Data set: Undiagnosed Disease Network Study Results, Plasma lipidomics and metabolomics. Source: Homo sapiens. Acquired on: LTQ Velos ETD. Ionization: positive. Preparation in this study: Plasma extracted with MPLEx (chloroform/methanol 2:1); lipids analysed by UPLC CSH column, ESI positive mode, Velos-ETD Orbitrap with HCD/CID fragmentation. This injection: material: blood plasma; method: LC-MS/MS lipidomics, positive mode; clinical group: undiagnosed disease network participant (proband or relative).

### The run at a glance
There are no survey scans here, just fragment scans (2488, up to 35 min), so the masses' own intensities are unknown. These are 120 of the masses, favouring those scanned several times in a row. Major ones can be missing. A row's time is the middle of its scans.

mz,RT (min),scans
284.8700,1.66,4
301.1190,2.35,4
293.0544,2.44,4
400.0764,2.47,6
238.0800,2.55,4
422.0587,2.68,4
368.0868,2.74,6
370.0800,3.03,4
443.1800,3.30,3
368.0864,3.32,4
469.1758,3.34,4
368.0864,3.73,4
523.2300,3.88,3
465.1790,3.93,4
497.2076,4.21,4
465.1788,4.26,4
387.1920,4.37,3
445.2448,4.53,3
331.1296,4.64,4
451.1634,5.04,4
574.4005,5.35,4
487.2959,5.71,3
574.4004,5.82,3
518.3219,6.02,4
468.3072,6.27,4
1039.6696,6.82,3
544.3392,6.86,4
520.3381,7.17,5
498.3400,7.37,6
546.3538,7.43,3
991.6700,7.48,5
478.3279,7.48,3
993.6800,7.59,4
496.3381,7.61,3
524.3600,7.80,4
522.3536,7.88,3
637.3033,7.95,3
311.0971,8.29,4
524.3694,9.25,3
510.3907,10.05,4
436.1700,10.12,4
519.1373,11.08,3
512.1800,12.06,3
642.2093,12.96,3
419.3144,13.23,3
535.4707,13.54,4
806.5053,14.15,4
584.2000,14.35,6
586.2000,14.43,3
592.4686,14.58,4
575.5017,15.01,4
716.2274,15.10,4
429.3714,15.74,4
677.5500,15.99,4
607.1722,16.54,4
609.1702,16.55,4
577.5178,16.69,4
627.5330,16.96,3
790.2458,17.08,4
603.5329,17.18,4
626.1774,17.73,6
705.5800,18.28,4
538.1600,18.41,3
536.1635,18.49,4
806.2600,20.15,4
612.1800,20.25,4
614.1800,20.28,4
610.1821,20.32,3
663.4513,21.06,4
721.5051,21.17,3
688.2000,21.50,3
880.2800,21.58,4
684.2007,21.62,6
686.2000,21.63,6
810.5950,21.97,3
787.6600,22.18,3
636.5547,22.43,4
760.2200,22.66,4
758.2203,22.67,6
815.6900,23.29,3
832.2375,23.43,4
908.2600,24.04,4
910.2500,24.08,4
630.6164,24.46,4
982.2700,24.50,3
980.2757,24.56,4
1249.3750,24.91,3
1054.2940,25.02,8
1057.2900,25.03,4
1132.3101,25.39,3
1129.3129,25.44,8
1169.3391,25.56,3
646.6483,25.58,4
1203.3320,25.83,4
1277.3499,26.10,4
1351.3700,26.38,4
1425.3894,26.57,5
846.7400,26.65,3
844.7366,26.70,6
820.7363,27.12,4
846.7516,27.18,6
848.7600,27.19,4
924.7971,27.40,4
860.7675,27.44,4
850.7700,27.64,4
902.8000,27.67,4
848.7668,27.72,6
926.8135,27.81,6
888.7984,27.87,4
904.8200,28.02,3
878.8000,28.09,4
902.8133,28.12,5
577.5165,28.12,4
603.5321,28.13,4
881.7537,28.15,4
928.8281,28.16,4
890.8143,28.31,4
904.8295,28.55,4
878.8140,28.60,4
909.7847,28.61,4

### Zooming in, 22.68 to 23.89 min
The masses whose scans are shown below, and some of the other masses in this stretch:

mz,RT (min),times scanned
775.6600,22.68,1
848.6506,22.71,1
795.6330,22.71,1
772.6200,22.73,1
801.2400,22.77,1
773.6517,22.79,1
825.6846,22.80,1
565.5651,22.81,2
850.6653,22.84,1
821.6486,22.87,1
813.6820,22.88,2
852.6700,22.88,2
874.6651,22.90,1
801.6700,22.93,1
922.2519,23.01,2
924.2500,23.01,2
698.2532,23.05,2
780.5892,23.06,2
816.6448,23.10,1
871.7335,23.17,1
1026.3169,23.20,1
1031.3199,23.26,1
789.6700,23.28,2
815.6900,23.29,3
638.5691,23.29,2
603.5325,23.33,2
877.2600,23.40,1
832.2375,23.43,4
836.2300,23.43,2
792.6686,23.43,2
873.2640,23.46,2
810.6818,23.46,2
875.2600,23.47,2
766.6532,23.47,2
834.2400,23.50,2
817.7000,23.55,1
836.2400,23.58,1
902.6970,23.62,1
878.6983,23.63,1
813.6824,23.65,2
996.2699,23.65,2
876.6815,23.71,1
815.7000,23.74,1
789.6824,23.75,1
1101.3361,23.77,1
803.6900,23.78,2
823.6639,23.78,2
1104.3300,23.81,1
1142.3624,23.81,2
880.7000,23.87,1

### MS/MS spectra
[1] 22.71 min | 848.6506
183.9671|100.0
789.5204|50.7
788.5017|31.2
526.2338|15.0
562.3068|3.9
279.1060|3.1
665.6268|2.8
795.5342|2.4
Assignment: Best ion formula, uncertain: C50H91NO7P+. A better scan would help confirm this. Much of the strong signal is not assigned to this ion.

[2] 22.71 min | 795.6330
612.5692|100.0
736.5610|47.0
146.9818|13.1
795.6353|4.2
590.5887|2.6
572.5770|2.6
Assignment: Ion C44H89N2NaO6P+, likely [M+Na]+ of C44H89N2O6P; structure open. Class: Sphingolipids.
Fragment ions:
- 795.6353: C44H89N2NaO6P+ (precursor)
- 736.5610: C41H80NNaO6P+
- 146.9818: C2H5NaO4P+

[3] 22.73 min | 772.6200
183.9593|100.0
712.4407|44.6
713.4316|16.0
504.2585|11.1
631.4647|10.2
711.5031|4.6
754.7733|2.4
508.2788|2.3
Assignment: Best ion formula, uncertain: C44H87NO7P+. A better scan would help confirm this. Much of the strong signal is not assigned to this ion.

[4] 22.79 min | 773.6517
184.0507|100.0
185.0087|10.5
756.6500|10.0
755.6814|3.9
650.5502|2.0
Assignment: Comes out with scan 2, and together they fit one molecule, C44H89N2O6P, as [M+Na]+ there and [M+H]+ here. Tentatively the lipid SM 39:1;O2 (C44H89N2O6P, [M+H]+). A better scan would help confirm this.
Fragment ions:
- 184.0507: C12H8O2+•

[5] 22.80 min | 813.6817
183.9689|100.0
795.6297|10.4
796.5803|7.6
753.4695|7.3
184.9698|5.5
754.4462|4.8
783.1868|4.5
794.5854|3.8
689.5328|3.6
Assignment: Best ion formula, uncertain: C47H94N2O6P+. A better scan would help confirm this. Much of the strong signal is not assigned to this ion.

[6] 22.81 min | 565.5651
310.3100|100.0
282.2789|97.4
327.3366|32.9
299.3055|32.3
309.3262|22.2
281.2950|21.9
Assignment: [M+H]+ of C36H72N2O2; probably N-[2-(hexadecanoylamino)ethyl]octadecanamide, CCCCCCCCCCCCCCCCCC(=O)NCCNC(=O)CCCCCCCCCCCCCCC or a near isomer.
Fragment ions:
- 327.3366: C20H43N2O+
- 310.3100: C20H40NO+
- 309.3262: C20H41N2+
- 299.3055: C18H39N2O+
- 282.2789: C18H36NO+
- 281.2950: C18H37N2+

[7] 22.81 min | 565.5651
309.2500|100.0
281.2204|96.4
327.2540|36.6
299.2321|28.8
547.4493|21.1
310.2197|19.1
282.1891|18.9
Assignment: Ion formula C36H73N2O2+; adduct and structure open. A better scan would help confirm this. Much of the strong signal is not assigned to this ion.

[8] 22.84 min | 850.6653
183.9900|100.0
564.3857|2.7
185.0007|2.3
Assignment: Best ion formula, uncertain: C50H93NO7P+. A better scan would help confirm this. Much of the strong signal is not assigned to this ion.

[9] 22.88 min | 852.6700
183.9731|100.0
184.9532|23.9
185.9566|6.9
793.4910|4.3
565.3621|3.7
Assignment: Best ion formula, uncertain: C50H93NO7P+. The selected precursor is its M+2 isotope peak.

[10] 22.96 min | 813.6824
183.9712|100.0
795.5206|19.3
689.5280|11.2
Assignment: Best ion formula, uncertain: C47H94N2O6P+. A better scan would help confirm this. Much of the strong signal is not assigned to this ion.

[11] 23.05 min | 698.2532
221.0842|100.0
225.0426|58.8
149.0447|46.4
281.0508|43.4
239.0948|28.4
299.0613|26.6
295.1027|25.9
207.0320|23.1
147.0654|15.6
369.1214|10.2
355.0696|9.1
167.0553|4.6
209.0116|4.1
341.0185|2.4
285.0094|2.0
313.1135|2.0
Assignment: By mass alone: 149.0447 C5H9O5+, 147.0654 C6H11O4+. Formula: undetermined. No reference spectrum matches.

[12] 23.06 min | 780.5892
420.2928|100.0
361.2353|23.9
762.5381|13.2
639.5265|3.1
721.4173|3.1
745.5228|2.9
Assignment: Best ion formula, uncertain: C45H83NO7P+. A better scan would help confirm this.

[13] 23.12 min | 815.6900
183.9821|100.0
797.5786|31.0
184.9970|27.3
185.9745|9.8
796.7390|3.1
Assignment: Best ion formula, uncertain: C47H94N2O6P+. The selected precursor is its M+2 isotope peak.

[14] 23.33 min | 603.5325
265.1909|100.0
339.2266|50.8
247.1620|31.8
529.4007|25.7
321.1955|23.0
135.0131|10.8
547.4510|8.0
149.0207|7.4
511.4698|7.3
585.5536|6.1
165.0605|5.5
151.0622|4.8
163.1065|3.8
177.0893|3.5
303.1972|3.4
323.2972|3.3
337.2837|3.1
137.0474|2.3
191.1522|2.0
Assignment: Ion formula C39H71O4+; adduct and structure open. A better scan would help confirm this. Much of the strong signal is not assigned to this ion.

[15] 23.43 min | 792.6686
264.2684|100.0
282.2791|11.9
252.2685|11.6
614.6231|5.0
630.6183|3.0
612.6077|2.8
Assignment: Likely the lipid HexCer 42:2;O2 (C48H91NO8, [M+H-H2O]+).
Fragment ions:
- 614.6231: C42H80NO+
- 282.2791: C18H36NO+
- 264.2684: C18H34N+
- 252.2685: C17H34N+

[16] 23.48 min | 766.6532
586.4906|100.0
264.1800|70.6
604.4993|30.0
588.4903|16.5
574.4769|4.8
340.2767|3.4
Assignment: Ion formula C46H88NO7+; adduct and structure open. A better scan would help confirm this. Much of the strong signal is not assigned to this ion.

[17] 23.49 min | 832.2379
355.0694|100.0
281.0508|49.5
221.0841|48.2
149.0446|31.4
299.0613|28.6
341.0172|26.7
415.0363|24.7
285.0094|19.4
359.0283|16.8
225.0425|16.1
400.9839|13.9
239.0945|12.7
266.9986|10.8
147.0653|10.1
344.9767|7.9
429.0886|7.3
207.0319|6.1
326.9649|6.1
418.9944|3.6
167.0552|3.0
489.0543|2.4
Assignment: By mass alone: 149.0446 C5H9O5+, 147.0653 C6H11O4+. Formula: undetermined. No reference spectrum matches.

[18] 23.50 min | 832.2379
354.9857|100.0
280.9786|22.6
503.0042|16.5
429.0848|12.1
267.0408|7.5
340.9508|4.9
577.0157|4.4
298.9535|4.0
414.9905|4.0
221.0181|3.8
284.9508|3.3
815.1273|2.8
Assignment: Reads as siloxane background ion. A better scan would help confirm this.

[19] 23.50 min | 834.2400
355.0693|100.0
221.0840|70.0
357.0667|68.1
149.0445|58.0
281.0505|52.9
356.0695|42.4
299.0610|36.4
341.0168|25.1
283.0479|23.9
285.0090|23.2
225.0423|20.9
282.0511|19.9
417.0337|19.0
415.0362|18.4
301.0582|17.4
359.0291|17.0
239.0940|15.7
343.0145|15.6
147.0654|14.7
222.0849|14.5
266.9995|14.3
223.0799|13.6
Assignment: By mass alone: 149.0445 C5H9O5+, 147.0654 C6H11O4+. Formula: undetermined. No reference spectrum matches.

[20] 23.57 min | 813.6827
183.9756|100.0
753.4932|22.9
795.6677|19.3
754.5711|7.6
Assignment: Best ion formula, uncertain: C47H94N2O6P+. A better scan would help confirm this.

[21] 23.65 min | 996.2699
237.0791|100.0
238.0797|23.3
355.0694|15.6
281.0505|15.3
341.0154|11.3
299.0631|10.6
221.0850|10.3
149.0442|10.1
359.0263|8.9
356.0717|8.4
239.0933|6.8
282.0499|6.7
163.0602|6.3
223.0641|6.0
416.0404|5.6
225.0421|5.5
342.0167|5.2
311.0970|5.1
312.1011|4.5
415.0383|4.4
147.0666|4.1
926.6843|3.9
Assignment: By mass alone: 163.0602 C6H11O5+, 149.0442 C5H9O5+. Formula: undetermined. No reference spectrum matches.

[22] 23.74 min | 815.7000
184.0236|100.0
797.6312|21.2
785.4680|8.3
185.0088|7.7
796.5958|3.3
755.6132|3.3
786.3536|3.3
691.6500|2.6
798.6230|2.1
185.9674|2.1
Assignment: Best ion formula, uncertain: C47H96N2O6P+. A better scan would help confirm this.

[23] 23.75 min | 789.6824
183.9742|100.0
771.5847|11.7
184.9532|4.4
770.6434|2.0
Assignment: Ion formula C45H94N2O6P+; adduct and structure open. A better scan would help confirm this.

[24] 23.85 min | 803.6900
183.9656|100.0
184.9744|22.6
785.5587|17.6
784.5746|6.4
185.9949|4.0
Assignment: Best ion formula, uncertain: C46H94N2O6P+. The selected precursor is its M+2 isotope peak.

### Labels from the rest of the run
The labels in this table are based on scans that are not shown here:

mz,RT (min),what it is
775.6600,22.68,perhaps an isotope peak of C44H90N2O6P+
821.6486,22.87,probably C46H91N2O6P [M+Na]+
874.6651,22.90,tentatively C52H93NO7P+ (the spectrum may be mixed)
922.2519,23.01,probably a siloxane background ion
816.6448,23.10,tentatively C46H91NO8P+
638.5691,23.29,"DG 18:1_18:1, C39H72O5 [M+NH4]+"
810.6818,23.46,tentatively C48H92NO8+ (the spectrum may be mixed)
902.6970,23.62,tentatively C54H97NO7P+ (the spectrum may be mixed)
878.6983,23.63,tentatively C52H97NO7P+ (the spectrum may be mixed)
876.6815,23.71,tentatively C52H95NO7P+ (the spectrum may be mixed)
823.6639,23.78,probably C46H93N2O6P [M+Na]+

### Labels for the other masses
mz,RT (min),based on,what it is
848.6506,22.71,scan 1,tentatively C50H91NO7P+ (the spectrum may be mixed)
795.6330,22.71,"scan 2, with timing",probably [M+Na]+ of the molecule that gives 773.6517 (tentatively SM 39:1;O2)
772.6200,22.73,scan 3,tentatively C44H87NO7P+ (the spectrum may be mixed)
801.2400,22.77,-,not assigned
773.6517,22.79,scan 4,"tentatively SM 39:1;O2, C44H89N2O6P [M+H]+"
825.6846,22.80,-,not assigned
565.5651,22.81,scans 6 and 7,"likely N-[2-(hexadecanoylamino)ethyl]octadecanamide or an isomer, C36H72N2O2 [M+H]+, usually a lab contaminant"
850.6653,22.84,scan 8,tentatively C50H93NO7P+ (the spectrum may be mixed)
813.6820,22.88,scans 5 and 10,tentatively C47H94N2O6P+ (the spectrum may be mixed)
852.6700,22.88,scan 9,perhaps an isotope peak of C50H93NO7P+
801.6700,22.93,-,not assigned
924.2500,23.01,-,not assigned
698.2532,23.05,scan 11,not assigned
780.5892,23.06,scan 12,tentatively C45H83NO7P+
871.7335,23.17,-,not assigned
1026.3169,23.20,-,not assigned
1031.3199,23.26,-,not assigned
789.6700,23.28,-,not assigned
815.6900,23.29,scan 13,perhaps an isotope peak of C47H94N2O6P+
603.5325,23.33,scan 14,probably C39H71O4+ (the spectrum may be mixed)
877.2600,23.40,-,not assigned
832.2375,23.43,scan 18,probably a siloxane background ion
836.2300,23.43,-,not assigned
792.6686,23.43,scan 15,"likely HexCer 42:2;O2, C48H91NO8 [M+H-H2O]+"
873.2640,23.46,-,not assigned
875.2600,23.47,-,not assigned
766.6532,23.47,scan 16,probably C46H88NO7+ (the spectrum may be mixed)
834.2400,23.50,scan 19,not assigned
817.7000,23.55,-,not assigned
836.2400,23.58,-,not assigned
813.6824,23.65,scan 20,tentatively C47H94N2O6P+
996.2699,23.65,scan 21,not assigned
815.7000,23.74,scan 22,tentatively C47H96N2O6P+
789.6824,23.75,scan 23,probably C45H94N2O6P+
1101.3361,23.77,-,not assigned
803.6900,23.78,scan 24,perhaps an isotope peak of C46H94N2O6P+
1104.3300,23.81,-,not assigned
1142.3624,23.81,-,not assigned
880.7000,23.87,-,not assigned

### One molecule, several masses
- At 22.79 min, 2 masses probably come from one molecule, tentatively SM 39:1;O2 (C44H89N2O6P): 773.6517 [M+H]+ and 795.6330 [M+Na]+.